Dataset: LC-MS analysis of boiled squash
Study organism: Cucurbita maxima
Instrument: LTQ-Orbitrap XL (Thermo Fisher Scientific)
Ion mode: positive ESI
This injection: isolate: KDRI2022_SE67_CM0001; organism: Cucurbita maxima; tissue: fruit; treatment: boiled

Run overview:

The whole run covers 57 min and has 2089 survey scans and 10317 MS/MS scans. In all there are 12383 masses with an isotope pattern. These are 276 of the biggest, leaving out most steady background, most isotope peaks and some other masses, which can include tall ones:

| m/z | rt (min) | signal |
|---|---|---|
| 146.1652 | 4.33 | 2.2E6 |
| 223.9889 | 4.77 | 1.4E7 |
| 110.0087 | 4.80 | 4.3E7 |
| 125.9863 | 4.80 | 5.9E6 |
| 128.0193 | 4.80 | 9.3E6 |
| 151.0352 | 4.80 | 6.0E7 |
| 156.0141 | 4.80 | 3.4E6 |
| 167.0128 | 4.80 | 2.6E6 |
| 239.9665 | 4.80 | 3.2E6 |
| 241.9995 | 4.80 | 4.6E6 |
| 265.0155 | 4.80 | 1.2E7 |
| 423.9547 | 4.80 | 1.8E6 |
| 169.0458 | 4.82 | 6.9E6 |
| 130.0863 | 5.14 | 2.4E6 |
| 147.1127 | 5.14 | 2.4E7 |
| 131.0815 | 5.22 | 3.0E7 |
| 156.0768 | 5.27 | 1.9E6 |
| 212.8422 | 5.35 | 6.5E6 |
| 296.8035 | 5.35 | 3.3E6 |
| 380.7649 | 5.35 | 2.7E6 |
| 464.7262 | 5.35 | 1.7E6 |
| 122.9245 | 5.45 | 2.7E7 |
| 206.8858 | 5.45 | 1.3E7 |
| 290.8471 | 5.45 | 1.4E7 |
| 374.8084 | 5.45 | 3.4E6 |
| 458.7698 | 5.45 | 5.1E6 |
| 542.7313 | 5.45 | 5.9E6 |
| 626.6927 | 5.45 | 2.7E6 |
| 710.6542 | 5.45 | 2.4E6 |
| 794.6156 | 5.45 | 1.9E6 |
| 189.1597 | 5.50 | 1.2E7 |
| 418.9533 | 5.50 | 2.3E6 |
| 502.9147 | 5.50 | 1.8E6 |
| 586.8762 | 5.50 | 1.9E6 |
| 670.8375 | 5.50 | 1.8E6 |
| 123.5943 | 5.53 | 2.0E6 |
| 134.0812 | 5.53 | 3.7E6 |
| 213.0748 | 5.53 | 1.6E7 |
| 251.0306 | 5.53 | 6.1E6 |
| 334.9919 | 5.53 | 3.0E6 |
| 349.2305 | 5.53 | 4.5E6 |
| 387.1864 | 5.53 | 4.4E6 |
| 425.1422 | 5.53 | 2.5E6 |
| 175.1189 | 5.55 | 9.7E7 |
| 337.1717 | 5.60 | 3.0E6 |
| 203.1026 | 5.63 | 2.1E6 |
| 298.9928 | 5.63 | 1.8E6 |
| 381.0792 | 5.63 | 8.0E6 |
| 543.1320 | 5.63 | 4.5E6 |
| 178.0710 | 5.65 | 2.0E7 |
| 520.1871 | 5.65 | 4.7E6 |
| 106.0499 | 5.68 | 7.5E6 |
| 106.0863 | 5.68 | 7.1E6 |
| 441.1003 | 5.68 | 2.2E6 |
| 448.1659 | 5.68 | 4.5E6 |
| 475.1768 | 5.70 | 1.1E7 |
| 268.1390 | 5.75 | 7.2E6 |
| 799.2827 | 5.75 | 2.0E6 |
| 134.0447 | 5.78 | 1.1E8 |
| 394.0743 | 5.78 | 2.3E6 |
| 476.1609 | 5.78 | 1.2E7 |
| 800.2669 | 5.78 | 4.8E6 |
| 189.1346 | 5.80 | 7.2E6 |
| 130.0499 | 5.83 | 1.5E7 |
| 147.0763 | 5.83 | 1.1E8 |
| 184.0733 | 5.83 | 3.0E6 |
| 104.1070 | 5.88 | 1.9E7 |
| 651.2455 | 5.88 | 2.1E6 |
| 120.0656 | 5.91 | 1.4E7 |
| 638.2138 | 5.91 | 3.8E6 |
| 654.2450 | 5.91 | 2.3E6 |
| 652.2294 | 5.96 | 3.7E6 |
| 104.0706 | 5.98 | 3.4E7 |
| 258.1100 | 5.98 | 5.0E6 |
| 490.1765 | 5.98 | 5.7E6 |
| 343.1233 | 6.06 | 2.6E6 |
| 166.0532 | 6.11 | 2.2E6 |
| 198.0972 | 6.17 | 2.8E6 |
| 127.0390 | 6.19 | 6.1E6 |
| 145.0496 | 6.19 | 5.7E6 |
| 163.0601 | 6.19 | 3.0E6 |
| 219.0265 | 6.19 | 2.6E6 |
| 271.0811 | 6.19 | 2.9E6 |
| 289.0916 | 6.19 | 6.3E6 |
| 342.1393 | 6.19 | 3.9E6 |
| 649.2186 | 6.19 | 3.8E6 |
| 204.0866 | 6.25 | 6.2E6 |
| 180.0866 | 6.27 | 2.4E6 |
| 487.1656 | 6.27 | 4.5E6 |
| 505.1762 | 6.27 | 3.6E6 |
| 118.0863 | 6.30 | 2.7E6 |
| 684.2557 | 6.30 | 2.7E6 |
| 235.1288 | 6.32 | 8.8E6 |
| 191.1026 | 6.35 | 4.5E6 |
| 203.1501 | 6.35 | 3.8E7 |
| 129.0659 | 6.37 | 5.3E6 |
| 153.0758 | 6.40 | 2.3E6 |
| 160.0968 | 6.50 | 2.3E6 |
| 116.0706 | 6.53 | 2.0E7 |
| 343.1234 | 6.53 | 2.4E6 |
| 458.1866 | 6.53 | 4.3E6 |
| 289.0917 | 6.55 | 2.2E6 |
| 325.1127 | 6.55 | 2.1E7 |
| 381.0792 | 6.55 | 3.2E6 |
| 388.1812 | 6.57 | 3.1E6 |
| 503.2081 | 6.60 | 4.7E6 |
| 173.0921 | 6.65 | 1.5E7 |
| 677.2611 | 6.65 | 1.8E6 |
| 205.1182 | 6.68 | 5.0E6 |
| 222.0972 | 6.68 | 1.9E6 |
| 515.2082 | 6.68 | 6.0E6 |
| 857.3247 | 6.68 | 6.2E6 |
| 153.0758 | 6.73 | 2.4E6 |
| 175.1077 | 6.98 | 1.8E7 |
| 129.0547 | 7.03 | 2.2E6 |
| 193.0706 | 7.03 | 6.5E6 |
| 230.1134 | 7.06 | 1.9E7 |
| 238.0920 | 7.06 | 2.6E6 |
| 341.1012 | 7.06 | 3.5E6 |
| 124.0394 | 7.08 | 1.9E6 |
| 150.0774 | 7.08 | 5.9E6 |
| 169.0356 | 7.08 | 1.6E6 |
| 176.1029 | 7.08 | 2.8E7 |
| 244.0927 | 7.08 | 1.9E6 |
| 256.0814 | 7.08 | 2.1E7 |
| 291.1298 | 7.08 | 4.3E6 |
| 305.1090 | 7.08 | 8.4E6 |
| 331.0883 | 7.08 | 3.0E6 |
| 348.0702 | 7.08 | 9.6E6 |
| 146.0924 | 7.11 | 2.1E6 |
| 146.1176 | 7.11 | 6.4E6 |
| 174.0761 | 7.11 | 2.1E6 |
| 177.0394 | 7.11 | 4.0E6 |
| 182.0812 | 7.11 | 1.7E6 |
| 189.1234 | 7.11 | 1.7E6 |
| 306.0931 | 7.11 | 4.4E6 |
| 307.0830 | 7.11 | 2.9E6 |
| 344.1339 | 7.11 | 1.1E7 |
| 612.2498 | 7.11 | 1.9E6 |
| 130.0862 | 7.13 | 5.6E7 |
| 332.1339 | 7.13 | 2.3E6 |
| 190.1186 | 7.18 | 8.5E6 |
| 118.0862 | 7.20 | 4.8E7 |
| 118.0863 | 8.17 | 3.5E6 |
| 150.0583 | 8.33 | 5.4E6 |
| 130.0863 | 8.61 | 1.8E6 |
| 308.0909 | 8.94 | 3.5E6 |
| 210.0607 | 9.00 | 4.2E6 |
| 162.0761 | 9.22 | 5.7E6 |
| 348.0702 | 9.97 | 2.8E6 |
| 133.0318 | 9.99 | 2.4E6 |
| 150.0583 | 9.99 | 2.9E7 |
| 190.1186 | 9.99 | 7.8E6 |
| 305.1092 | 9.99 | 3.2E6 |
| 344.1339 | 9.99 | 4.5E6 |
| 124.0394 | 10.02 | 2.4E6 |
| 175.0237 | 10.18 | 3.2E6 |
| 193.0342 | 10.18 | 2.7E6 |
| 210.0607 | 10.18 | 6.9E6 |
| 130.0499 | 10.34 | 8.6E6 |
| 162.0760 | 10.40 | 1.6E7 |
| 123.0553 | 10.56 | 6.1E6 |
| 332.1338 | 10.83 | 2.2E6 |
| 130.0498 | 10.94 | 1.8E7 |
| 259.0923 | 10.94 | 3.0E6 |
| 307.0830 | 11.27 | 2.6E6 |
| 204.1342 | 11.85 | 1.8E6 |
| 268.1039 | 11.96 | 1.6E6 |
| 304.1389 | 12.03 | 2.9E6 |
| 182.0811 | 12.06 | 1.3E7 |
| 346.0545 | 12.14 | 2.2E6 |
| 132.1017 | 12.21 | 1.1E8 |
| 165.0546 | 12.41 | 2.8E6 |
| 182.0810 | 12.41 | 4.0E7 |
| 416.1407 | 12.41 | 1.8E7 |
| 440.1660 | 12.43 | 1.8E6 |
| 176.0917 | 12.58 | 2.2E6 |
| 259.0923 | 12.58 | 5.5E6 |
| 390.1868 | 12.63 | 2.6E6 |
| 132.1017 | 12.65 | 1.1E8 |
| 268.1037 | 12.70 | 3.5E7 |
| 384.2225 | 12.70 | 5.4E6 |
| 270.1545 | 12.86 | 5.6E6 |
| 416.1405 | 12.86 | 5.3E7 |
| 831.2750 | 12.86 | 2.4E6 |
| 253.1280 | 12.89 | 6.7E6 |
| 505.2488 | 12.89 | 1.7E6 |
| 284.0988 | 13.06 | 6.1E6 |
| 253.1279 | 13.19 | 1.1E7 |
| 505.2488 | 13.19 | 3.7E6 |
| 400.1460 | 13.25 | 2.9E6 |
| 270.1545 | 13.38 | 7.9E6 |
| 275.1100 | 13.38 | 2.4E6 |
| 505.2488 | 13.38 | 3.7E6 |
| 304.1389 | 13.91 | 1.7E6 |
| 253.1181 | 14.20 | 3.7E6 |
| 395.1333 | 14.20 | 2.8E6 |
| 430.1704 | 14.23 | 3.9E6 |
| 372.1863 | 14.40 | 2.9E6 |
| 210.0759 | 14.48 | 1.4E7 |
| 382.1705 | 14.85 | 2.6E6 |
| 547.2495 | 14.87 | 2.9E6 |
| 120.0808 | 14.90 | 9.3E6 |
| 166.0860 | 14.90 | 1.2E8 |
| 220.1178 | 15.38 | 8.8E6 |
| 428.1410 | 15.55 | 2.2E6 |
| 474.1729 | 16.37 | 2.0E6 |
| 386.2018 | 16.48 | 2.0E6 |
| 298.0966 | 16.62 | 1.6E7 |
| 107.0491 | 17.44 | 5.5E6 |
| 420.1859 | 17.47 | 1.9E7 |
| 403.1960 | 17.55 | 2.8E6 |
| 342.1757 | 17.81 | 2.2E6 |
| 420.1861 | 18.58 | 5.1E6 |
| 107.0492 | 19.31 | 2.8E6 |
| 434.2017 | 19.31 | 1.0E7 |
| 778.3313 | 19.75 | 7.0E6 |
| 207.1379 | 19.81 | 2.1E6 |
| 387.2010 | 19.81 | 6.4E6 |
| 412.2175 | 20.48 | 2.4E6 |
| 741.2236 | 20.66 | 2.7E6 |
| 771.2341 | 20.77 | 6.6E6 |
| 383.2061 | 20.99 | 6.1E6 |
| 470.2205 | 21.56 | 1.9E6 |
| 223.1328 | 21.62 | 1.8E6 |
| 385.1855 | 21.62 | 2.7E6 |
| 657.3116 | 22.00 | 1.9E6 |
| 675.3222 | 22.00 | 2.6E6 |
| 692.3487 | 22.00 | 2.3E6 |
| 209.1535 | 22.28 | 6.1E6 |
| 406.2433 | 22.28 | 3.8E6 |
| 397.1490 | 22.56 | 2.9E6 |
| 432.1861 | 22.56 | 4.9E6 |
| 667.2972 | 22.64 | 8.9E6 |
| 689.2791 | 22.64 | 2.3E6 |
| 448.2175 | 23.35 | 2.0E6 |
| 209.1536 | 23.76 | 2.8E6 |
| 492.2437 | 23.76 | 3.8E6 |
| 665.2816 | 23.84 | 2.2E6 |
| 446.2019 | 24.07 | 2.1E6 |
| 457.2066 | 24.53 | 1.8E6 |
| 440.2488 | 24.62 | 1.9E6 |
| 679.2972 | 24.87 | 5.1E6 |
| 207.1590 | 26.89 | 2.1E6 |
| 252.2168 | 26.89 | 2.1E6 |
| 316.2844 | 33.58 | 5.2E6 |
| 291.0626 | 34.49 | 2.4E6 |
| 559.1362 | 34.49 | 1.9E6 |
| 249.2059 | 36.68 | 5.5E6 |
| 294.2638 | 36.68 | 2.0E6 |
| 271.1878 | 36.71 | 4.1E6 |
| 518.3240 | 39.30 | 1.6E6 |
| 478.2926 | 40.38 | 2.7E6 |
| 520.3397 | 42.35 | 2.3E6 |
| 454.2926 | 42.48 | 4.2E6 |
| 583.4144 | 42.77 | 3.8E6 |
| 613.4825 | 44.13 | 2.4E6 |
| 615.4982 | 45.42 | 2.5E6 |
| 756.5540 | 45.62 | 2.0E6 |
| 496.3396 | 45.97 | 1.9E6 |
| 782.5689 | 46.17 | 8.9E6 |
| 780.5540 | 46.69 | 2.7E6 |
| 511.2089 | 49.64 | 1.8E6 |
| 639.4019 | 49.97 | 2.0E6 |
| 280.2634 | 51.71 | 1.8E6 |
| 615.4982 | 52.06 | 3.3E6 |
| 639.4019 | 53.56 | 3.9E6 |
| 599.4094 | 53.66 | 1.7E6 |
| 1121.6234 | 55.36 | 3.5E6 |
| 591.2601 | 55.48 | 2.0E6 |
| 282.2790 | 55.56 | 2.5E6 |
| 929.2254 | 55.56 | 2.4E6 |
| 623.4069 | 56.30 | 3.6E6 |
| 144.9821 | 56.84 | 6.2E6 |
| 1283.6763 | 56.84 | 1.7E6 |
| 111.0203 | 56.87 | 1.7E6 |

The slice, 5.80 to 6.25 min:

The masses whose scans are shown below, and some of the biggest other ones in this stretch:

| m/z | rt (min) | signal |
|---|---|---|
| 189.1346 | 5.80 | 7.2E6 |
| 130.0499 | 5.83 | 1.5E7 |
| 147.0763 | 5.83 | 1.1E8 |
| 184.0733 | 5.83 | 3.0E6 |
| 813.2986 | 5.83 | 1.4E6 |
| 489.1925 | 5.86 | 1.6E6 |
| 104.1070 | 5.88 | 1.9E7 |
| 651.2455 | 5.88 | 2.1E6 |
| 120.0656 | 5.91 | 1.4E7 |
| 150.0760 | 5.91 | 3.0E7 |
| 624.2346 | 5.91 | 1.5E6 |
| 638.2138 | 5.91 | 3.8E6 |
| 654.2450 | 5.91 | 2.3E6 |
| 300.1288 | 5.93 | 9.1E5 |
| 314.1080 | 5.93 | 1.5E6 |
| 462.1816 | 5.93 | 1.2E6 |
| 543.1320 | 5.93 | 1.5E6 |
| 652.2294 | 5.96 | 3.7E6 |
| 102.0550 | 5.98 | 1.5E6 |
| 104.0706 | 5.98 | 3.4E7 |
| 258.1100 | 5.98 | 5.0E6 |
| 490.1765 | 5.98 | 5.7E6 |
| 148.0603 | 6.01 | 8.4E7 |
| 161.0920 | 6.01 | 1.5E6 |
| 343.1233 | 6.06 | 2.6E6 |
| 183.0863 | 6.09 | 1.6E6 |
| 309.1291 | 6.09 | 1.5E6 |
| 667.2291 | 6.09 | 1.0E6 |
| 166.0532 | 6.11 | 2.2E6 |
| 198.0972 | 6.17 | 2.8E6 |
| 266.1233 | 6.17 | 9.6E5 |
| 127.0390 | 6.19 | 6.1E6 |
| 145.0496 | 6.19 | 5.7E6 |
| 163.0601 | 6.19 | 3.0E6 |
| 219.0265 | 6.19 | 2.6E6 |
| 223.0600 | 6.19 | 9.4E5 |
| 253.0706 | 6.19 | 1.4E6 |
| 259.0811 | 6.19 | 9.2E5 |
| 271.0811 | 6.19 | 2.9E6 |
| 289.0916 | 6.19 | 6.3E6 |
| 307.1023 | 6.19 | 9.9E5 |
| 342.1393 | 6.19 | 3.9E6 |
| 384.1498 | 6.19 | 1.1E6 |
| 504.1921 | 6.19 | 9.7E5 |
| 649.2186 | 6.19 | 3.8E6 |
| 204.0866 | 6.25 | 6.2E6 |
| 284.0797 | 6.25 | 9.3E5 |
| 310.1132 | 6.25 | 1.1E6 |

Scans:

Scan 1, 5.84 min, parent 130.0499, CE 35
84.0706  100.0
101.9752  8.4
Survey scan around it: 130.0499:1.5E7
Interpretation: Tentative composition C5H8NO3+. This scan alone may not settle the call. Some main peaks are unassigned, so the spectrum may be mixed.

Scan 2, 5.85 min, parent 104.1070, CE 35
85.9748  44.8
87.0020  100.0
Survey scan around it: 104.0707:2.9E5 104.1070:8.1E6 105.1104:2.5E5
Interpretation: Tentative composition C5H14NO+. This scan alone may not settle the call. Some main peaks are unassigned, so the spectrum may be mixed.

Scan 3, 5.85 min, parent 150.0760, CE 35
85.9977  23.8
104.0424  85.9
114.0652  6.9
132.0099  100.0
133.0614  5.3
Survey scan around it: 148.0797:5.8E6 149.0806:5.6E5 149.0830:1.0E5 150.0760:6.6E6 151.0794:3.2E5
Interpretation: Ion formula C5H12NO4+; adduct and structure open. This scan alone may not settle the call. Some main peaks are unassigned, so the spectrum may be mixed.

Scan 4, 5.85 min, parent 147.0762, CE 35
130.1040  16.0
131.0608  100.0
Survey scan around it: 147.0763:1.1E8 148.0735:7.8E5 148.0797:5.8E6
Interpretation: Ion formula C5H11N2O3+; adduct and structure open. This ion alone may not settle the call. Some main peaks are unassigned, so the spectrum may be mixed.

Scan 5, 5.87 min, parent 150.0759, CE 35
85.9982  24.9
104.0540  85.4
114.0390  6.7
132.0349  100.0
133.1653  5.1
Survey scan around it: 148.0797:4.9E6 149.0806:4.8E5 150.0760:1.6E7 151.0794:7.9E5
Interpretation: Ion formula C5H12NO4+; adduct and structure open. This scan alone may not settle the call. Some main peaks are unassigned, so the spectrum may be mixed.

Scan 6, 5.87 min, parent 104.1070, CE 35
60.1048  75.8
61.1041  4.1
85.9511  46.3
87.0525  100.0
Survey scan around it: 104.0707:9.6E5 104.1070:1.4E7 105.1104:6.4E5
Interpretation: Tentative composition C5H14NO+. This scan alone may not settle the call. Some main peaks are unassigned, so the spectrum may be mixed.

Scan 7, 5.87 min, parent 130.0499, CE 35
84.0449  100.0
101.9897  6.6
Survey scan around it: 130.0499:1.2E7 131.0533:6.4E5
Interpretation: Ion formula C5H8NO3+; adduct and structure open. (p = 1.00).
Fragment ions:
84.0449: C4H6NO+ (CH2O2 lost)
Possible structures for C5H7NO3 [M+H]+ (probability):
0.26 Pyroglutamic acid, O=C1CCC(C(=O)O)N1
0.74 none of these

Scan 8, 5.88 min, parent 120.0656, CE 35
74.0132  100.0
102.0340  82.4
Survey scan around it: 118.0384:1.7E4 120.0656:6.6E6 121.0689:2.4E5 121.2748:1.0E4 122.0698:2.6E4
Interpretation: Tentative composition C4H10NO3+. This scan alone may not settle the call. Some main peaks are unassigned, so the spectrum may be mixed.

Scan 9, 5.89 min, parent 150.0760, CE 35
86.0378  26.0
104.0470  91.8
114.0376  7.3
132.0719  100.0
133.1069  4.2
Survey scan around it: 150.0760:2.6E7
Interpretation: Ion formula C5H12NO4+; adduct and structure open. This scan alone may not settle the call. Some main peaks are unassigned, so the spectrum may be mixed.

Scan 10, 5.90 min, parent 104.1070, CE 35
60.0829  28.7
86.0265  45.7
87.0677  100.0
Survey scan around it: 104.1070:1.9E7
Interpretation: Tentative composition C5H14NO+.

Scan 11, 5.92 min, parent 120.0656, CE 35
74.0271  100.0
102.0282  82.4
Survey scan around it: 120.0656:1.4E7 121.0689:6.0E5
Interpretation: Tentative composition C4H10NO3+. This scan alone may not settle the call. Some main peaks are unassigned, so the spectrum may be mixed.

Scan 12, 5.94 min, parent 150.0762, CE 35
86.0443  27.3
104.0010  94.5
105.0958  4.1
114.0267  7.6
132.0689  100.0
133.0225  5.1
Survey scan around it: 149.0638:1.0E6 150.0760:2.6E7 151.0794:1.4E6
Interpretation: Ion formula C5H12NO4+; adduct and structure open. This scan alone may not settle the call.

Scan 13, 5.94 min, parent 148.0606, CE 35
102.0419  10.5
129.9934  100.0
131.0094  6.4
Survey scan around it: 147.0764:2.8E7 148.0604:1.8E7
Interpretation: Tentative composition C5H10NO4+. This ion alone may not settle the call. Some main peaks are unassigned, so the spectrum may be mixed.

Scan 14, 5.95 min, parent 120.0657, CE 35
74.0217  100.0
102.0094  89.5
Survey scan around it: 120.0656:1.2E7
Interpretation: Ion formula C4H10NO3+; adduct and structure open. This scan alone may not settle the call. Some main peaks are unassigned, so the spectrum may be mixed.

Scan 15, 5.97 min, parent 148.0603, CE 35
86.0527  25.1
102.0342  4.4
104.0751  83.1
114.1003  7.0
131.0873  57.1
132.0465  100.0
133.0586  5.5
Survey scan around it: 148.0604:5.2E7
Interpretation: Tentative composition C5H10NO4+. This ion alone may not settle the call. Some main peaks are unassigned, so the spectrum may be mixed.

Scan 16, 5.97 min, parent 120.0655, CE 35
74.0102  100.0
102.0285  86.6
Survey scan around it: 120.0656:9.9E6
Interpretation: Tentative composition C4H10NO3+. Some main peaks are unassigned, so the spectrum may be mixed.

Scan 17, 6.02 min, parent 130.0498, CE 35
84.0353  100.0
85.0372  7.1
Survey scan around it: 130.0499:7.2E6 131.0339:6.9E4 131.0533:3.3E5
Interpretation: Tentative composition C5H8NO3+. This scan alone may not settle the call. Some main peaks are unassigned, so the spectrum may be mixed.

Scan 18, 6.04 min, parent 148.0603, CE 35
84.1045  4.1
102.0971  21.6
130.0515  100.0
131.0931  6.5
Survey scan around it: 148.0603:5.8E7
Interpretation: Ion formula C5H10NO4+; adduct and structure open. This scan alone may not settle the call.

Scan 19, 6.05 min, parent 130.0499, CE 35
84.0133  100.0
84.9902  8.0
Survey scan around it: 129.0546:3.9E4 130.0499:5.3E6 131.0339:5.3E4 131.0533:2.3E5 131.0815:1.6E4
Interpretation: Tentative composition C5H8NO3+. This scan alone may not settle the call. Some main peaks are unassigned, so the spectrum may be mixed.

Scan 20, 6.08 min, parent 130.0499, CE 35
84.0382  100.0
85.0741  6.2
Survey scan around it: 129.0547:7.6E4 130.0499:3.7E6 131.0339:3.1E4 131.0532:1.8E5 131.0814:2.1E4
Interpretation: Tentative composition C5H8NO3+. Some main peaks are unassigned, so the spectrum may be mixed.

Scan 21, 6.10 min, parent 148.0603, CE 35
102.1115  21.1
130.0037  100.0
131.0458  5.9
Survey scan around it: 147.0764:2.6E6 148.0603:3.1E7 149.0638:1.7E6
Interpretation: Ion formula C5H10NO4+; adduct and structure open. This scan alone may not settle the call. Some main peaks are unassigned, so the spectrum may be mixed.

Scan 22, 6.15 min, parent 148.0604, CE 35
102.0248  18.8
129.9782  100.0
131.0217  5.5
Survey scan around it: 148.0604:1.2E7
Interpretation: Ion formula C5H10NO4+; adduct and structure open. This scan alone may not settle the call. Some main peaks are unassigned, so the spectrum may be mixed.

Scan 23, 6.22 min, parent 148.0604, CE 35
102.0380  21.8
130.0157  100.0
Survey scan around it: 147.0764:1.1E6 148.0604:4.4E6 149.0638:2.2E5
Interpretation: Tentative composition C5H10NO4+. This scan alone may not settle the call. Some main peaks are unassigned, so the spectrum may be mixed.

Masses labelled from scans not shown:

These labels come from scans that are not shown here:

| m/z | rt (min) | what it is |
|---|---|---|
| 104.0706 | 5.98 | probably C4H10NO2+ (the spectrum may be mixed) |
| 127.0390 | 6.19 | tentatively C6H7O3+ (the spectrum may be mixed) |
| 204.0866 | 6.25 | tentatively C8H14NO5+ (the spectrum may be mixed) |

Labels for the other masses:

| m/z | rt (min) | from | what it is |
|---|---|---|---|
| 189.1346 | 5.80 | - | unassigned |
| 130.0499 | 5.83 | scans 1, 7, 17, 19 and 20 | tentatively C5H8NO3+ (the spectrum may be mixed) |
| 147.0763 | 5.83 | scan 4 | probably C5H11N2O3+ (the spectrum may be mixed) |
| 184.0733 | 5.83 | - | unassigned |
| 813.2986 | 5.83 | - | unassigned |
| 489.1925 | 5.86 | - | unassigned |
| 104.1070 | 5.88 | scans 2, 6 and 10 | tentatively C5H14NO+ (the spectrum may be mixed) |
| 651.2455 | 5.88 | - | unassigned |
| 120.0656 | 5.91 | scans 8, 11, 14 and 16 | tentatively C4H10NO3+ (the spectrum may be mixed) |
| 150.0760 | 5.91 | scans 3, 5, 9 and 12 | probably C5H12NO4+ (the spectrum may be mixed) |
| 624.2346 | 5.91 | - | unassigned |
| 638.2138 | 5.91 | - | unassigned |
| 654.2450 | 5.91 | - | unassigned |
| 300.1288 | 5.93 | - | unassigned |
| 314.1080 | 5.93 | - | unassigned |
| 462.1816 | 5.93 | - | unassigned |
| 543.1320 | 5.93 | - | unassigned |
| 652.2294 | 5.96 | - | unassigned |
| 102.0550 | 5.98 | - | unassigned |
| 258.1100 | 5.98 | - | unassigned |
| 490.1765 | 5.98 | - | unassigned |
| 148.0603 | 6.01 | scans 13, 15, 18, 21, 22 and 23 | tentatively C5H10NO4+ (the spectrum may be mixed) |
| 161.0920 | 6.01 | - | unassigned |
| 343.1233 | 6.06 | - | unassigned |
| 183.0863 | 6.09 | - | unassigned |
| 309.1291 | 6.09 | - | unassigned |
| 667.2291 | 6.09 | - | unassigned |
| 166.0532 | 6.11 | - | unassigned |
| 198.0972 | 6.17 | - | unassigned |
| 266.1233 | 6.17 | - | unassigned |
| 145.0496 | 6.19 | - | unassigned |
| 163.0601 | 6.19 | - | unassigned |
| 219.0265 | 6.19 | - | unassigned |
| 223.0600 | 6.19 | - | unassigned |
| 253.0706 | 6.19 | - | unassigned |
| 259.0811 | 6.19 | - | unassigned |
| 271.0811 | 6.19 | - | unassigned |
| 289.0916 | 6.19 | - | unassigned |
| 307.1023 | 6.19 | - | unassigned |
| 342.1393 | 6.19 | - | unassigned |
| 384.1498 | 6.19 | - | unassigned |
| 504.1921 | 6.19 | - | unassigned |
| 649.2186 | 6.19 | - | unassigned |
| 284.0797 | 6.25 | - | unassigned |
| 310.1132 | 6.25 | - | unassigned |